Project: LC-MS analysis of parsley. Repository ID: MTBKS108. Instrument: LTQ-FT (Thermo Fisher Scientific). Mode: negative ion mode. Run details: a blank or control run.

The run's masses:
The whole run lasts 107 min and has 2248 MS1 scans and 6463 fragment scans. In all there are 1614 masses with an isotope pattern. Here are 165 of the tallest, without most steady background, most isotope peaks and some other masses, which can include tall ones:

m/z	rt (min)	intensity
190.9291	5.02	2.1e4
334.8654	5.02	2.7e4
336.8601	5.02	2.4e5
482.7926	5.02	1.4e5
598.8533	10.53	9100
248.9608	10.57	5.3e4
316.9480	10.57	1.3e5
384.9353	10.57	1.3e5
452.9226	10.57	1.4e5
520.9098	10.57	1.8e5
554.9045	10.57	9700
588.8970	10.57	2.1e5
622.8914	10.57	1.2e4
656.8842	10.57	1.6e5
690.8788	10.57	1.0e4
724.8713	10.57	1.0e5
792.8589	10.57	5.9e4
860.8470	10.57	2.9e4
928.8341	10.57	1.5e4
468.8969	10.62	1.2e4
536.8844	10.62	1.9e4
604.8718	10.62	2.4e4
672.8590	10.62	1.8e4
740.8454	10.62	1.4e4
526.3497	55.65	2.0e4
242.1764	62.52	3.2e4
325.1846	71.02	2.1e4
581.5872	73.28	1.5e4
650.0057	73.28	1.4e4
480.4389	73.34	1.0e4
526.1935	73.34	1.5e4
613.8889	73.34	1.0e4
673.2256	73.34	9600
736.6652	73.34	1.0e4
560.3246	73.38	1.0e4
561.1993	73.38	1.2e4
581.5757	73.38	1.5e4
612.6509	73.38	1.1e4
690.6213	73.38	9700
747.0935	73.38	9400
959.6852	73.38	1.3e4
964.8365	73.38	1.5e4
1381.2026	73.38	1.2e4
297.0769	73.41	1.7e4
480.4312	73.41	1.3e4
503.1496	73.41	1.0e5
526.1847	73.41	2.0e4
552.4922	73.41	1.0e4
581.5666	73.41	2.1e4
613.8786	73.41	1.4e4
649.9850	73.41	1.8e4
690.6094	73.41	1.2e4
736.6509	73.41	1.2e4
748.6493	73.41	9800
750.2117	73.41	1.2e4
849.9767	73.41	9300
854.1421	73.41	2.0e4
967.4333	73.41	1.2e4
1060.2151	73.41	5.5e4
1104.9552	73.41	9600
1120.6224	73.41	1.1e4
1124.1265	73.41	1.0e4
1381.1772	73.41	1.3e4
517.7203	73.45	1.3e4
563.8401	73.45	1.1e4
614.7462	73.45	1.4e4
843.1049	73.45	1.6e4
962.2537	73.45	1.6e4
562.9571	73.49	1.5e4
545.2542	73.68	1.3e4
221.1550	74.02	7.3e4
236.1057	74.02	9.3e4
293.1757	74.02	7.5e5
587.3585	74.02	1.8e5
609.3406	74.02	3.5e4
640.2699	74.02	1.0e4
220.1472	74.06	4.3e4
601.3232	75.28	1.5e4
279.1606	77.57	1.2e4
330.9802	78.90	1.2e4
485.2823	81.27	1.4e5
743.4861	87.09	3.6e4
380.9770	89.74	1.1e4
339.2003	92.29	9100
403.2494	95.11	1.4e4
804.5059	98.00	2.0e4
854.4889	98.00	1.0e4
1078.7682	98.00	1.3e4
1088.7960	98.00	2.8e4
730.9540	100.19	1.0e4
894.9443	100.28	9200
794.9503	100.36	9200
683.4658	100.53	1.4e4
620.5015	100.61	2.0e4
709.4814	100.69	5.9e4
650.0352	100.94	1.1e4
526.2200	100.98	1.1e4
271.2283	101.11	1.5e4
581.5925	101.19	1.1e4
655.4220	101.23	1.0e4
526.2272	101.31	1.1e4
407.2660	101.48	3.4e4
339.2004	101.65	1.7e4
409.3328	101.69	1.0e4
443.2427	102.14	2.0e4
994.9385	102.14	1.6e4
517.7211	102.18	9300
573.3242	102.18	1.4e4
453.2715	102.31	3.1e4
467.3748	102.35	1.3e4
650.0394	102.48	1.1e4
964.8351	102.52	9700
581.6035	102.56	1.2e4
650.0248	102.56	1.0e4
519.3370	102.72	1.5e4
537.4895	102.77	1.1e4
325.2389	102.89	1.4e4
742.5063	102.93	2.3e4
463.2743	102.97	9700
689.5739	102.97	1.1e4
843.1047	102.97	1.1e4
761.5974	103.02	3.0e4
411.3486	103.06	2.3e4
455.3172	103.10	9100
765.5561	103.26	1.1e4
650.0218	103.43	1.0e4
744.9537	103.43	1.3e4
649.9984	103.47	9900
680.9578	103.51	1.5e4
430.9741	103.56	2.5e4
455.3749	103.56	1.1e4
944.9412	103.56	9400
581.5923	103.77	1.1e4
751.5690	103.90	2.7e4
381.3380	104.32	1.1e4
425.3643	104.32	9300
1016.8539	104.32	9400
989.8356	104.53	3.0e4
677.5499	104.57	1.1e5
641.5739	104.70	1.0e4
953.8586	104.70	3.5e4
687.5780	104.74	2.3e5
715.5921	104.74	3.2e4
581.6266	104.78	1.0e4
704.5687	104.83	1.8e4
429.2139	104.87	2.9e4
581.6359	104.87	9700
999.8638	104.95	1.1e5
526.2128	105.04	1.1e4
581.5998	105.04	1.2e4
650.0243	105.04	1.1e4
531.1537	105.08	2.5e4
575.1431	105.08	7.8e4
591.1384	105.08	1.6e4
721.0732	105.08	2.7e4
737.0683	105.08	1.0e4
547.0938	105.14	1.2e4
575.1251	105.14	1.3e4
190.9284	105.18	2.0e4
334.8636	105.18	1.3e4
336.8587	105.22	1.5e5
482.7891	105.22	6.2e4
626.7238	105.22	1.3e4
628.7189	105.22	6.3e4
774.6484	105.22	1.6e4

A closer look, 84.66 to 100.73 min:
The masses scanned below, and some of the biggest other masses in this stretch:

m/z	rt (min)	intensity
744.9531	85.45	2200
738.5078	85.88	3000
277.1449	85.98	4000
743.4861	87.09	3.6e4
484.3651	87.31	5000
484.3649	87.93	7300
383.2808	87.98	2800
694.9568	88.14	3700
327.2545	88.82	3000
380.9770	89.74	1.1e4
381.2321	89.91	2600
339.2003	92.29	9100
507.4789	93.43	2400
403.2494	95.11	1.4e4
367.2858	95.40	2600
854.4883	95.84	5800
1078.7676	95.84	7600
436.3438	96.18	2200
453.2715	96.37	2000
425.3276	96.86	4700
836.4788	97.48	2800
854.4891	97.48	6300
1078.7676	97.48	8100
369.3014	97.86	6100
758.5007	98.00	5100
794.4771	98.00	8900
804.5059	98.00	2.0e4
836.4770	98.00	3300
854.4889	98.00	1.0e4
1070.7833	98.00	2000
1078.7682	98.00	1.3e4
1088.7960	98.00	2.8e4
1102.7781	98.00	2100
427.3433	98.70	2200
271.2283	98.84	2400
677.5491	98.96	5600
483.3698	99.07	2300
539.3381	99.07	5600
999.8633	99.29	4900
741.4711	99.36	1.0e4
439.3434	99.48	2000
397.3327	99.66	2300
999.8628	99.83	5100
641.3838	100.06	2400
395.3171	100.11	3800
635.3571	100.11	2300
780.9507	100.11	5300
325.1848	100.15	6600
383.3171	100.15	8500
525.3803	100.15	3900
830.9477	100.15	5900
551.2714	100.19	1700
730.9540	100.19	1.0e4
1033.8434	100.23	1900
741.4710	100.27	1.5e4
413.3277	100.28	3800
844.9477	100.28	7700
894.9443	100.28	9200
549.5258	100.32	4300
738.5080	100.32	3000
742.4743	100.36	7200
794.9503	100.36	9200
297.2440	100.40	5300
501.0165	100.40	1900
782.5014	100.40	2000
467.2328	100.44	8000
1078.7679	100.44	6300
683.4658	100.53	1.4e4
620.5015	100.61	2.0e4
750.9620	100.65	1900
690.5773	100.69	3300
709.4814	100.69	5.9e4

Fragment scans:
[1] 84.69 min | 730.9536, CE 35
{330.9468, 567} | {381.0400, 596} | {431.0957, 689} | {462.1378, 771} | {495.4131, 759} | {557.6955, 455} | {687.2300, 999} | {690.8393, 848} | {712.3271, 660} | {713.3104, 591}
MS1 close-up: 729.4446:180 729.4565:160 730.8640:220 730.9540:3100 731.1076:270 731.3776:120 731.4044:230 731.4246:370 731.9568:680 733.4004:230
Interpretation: Ion formula probably C21H17O25P2-. Much of the strong signal is not assigned to this ion.

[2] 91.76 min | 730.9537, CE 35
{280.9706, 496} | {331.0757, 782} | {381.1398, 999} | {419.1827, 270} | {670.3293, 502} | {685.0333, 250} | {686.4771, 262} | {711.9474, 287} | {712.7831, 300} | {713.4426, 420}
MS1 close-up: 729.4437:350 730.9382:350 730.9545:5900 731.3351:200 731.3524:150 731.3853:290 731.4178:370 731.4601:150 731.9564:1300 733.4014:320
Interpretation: Ion formula probably C21H17O25P2-. Much of the strong signal is not assigned to this ion.

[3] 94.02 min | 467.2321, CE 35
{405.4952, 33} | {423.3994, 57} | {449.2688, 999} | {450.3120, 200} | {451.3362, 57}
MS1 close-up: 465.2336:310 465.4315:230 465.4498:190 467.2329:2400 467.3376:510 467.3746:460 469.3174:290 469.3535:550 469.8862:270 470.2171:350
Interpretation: Ion formula probably C21H39O9S-. Much of the strong signal is not assigned to this ion.

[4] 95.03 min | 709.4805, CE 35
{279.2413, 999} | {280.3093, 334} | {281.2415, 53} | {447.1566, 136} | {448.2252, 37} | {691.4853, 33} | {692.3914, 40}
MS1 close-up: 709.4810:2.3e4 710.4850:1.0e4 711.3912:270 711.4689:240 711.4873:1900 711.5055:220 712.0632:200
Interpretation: Ion formula probably C40H70O8P-. This scan alone may not settle the call. Much of the strong signal is not assigned to this ion.

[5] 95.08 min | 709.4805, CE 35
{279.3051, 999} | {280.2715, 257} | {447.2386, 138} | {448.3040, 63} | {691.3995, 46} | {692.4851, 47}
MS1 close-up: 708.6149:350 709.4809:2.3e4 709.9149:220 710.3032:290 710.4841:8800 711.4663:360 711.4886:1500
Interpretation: Likely formula C40H71O8P ([M-H]-, ion C40H70O8P-). This scan alone may not settle the call. (p = 0.80)

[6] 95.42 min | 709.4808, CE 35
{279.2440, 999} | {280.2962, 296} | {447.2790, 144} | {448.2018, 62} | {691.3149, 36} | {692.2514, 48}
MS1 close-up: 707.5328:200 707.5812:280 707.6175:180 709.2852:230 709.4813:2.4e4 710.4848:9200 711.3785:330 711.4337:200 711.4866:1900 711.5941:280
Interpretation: Ion formula probably C40H70O8P-. This scan alone may not settle the call.

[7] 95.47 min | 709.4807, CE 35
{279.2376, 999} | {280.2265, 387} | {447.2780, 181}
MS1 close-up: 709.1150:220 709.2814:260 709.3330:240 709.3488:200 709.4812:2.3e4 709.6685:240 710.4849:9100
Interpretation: Ion formula probably C40H70O8P-. This scan alone may not settle the call. Much of the strong signal is not assigned to this ion.

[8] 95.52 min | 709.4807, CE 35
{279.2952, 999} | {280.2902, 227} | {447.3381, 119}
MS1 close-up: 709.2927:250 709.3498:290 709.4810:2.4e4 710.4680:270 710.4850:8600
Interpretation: Ion formula probably C40H70O8P-. This scan alone may not settle the call. Much of the strong signal is not assigned to this ion.

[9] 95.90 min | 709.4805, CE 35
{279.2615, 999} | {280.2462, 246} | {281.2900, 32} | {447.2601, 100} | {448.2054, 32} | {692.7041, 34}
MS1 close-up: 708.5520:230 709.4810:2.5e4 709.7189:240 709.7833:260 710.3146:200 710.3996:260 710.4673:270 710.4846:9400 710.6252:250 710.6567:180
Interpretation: Ion formula C40H70O8P-; adduct and structure open. This scan alone may not settle the call. Much of the strong signal is not assigned to this ion.

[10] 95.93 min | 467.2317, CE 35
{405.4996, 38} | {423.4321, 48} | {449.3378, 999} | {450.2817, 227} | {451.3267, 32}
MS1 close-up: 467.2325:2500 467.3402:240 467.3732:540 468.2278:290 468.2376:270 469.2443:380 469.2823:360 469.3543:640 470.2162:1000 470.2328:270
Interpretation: Ion formula probably C21H39O9S-. Much of the strong signal is not assigned to this ion.

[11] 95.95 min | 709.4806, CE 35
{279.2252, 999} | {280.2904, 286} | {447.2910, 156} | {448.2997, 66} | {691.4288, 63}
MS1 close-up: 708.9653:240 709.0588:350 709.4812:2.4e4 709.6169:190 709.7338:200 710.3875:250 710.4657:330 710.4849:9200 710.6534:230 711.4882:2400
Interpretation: Likely formula C40H71O8P ([M-H]-, ion C40H70O8P-). (p = 0.93). Likely class: Glycerophospholipids. This scan alone may not settle the call.
Structure candidates for C40H71O8P [M-H]-, most likely first: CCCCCC=CCC=CCCCCCCCC(=O)OCC(COP(=O)(O)OC)OC(=O)CCCCCCCC=CCC=CCCCCC 0.16 | CCCC=CCC=CCCCCCCCC(=O)OCC(COP(=O)(O)OCCC)OC(=O)CCCCCCCC=CCC=CCCCCC 0.05 | CCCCC=CCC=CCCCCCCCC(=O)OCC(COP(=O)(O)OCC)OC(=O)CCCCCCCC=CCC=CCCCCC 0.04 | other 0.75

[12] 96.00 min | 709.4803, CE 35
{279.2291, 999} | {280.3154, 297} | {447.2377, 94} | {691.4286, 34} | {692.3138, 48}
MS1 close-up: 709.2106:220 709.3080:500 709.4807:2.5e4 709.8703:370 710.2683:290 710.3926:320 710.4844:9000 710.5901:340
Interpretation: Ion formula C40H70O8P-; adduct and structure open. This scan alone may not settle the call. Much of the strong signal is not assigned to this ion.

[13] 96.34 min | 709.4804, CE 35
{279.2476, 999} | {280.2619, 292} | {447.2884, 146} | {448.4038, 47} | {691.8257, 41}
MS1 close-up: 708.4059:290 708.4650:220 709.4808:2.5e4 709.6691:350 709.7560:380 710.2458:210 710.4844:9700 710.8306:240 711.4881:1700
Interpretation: Ion formula probably C40H70O8P-. This scan alone may not settle the call.

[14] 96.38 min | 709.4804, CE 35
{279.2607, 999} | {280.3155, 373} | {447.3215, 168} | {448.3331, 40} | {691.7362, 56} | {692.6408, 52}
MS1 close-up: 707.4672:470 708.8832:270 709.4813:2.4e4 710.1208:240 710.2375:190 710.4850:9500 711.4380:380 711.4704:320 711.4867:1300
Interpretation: Ion formula probably C40H70O8P-. This scan alone may not settle the call. Much of the strong signal is not assigned to this ion.

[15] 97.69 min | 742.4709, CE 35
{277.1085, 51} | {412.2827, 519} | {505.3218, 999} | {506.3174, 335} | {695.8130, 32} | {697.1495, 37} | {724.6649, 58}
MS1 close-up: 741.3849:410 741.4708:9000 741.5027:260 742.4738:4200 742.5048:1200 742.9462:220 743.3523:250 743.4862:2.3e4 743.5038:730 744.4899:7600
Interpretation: Ranked ion formulas (unconfirmed): C46H64NO7-, score 0.09. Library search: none.

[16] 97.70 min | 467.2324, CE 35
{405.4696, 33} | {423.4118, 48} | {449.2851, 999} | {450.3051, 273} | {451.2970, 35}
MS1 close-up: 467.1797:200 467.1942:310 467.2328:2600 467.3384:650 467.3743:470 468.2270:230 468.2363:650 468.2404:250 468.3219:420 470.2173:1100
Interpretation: Ion formula probably C21H39O9S-. Much of the strong signal is not assigned to this ion.

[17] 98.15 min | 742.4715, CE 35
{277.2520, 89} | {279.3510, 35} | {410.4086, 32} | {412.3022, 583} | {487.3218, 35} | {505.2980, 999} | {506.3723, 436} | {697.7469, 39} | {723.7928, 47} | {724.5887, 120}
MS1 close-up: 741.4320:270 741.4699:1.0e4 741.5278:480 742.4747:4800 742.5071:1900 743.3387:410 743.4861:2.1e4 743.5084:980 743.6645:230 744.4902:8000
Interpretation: Ranked ion formulas (unconfirmed): C34H68N3O14-, score 0.13. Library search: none.

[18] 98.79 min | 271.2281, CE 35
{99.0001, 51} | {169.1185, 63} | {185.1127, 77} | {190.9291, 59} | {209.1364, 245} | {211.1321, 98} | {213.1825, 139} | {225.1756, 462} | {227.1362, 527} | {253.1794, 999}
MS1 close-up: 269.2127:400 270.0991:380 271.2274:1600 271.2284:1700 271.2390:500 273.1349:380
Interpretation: Ion formula probably C16H31O3-. Much of the strong signal is not assigned to this ion. The spectrum may be mixed.

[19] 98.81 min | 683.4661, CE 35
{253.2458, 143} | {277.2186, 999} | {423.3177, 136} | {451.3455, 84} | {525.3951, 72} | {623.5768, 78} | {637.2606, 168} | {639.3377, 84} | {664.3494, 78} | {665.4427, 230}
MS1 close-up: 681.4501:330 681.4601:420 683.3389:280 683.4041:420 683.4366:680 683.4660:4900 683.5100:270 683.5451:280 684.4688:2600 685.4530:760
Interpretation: Fragments: 525.3951 C27H58O7P-, 277.2186 C18H29O2-. Ion formula probably C38H68O8P-. (p = 0.57)

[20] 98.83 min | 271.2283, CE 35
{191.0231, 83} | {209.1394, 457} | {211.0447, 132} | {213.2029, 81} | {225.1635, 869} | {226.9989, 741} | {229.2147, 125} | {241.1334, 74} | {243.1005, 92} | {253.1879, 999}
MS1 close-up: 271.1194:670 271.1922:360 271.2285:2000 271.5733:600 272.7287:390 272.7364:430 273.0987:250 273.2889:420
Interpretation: Ion formula probably C16H31O3-. This scan alone may not settle the call. Much of the strong signal is not assigned to this ion.

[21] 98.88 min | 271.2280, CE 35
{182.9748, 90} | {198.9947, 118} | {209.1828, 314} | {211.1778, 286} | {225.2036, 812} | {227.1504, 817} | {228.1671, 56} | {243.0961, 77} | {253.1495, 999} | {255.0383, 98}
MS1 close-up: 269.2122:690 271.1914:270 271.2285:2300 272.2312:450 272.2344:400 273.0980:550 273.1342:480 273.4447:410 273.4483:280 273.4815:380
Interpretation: Ion formula probably C16H31O3-. Much of the strong signal is not assigned to this ion.

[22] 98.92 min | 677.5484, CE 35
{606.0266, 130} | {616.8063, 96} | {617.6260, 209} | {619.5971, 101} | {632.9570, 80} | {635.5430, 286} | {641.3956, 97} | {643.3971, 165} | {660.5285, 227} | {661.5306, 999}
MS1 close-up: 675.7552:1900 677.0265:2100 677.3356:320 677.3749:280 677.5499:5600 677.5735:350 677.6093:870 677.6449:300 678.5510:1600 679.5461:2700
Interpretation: Reads as inorganic or metal-containing ion. (p = 0.65)

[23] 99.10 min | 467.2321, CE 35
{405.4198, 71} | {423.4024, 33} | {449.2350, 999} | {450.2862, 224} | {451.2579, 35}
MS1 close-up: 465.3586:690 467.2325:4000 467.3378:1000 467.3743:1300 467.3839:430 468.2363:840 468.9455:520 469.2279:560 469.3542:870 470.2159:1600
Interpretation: Ion formula probably C21H39O9S-. Much of the strong signal is not assigned to this ion.

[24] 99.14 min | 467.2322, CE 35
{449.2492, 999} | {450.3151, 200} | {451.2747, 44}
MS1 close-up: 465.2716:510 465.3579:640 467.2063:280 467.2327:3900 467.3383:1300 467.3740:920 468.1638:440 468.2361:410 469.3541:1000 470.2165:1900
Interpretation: Ion formula probably C21H39O9S-. Much of the strong signal is not assigned to this ion.

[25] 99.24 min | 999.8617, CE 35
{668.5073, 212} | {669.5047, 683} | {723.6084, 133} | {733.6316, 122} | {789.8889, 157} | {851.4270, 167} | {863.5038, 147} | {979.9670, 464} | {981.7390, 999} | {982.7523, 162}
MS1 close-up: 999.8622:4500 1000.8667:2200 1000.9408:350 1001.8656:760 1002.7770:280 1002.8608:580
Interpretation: Ion formula probably C63H115O8-. This scan alone may not settle the call. Much of the strong signal is not assigned to this ion.

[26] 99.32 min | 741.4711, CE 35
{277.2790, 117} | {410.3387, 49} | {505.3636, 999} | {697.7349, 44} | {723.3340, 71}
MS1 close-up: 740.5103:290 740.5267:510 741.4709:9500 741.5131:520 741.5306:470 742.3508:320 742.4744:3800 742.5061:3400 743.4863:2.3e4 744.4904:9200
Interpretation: Ranked ion formulas (unconfirmed): C42H65N2O9-, score 0.10. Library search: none.

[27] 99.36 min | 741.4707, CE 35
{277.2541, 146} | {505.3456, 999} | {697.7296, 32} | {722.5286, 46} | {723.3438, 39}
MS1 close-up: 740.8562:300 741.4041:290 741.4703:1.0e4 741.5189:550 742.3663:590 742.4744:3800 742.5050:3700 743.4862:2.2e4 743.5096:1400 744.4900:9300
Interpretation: No confident formula. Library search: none.

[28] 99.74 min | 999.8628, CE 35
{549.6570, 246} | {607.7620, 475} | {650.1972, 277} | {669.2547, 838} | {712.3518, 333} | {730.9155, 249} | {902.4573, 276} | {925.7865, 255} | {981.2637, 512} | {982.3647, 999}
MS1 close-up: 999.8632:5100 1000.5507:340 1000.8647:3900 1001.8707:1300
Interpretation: Ion formula probably C63H115O8-. This scan alone may not settle the call. Much of the strong signal is not assigned to this ion.

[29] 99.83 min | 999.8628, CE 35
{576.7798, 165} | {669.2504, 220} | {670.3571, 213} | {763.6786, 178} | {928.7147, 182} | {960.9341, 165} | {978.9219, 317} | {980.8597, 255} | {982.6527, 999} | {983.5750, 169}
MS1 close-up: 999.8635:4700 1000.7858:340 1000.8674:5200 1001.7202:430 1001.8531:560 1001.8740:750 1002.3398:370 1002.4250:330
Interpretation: Ion formula probably C63H115O8-. This scan alone may not settle the call. Much of the strong signal is not assigned to this ion.

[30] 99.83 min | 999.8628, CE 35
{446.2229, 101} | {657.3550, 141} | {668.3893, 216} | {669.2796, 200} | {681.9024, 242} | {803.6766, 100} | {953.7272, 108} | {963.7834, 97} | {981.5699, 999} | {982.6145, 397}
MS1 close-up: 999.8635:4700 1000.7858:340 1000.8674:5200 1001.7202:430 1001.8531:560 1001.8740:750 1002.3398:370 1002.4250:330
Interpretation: Ion formula probably C63H115O8-. This scan alone may not settle the call. Much of the strong signal is not assigned to this ion.

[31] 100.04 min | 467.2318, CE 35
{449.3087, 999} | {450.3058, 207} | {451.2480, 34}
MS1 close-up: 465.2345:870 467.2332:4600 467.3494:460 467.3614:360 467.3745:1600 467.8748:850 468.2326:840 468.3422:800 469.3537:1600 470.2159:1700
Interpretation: Ion formula probably C21H39O9S-. Much of the strong signal is not assigned to this ion.

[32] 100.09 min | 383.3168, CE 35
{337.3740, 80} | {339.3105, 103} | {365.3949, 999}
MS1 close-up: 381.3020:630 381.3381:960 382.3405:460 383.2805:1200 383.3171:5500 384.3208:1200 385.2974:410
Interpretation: Ion formula probably C23H43O4-. Much of the strong signal is not assigned to this ion.

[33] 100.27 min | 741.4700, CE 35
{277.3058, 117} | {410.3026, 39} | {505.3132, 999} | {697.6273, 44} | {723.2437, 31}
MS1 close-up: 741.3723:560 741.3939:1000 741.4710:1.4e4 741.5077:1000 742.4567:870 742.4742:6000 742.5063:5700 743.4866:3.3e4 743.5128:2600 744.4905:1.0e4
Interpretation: Ranked ion formulas (unconfirmed): C42H65N2O9-, score 0.21. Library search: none.

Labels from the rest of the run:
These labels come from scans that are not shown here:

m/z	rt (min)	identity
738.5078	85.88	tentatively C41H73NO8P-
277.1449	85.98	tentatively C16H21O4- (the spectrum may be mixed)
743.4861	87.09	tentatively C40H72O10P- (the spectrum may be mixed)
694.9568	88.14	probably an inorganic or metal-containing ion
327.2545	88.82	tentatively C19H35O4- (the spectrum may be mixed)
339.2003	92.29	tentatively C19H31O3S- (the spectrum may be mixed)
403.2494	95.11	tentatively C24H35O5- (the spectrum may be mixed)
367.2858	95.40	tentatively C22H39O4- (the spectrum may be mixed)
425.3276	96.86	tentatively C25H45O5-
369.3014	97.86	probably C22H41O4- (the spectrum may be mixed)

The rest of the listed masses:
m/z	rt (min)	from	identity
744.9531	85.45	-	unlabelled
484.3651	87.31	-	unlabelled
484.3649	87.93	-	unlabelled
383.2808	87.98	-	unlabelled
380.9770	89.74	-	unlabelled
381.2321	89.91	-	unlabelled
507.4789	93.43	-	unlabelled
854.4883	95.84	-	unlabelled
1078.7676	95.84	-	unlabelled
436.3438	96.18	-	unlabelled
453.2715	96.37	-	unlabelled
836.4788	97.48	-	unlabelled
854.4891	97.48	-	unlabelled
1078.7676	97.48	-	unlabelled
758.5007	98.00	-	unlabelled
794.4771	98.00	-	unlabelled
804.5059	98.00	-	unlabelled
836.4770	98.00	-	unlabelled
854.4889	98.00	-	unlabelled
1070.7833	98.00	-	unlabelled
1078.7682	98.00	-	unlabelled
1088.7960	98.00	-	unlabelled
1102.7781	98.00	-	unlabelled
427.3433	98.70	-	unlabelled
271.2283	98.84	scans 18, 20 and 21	tentatively C16H31O3- (the spectrum may be mixed)
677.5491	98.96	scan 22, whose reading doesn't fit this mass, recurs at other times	unlabelled (perhaps background, or a peak's tail)
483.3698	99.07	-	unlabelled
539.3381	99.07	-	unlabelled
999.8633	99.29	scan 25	tentatively C63H115O8- (the spectrum may be mixed)
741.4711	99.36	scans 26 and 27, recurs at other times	unlabelled (perhaps background, or a peak's tail)
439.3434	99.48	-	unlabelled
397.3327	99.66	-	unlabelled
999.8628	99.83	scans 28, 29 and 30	tentatively C63H115O8- (the spectrum may be mixed)
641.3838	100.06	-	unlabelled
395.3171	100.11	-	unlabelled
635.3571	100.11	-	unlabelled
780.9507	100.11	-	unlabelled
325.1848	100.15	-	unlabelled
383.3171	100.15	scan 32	tentatively C23H43O4- (the spectrum may be mixed)
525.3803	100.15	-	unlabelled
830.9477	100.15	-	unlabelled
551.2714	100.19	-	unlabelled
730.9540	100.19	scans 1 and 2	tentatively C21H17O25P2- (the spectrum may be mixed)
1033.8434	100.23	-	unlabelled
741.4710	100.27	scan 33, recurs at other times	unlabelled (perhaps background, or a peak's tail)
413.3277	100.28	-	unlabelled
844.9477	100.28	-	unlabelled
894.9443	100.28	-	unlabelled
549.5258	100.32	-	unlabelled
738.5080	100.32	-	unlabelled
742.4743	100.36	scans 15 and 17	unlabelled
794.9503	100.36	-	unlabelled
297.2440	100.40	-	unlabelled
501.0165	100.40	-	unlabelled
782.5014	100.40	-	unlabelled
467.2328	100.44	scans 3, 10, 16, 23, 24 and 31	tentatively C21H39O9S- (the spectrum may be mixed)
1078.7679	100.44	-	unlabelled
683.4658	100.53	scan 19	tentatively C38H68O8P-
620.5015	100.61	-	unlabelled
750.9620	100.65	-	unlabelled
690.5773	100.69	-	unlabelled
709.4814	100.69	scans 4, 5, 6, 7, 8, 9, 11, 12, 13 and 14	probably C40H71O8P [M-H]-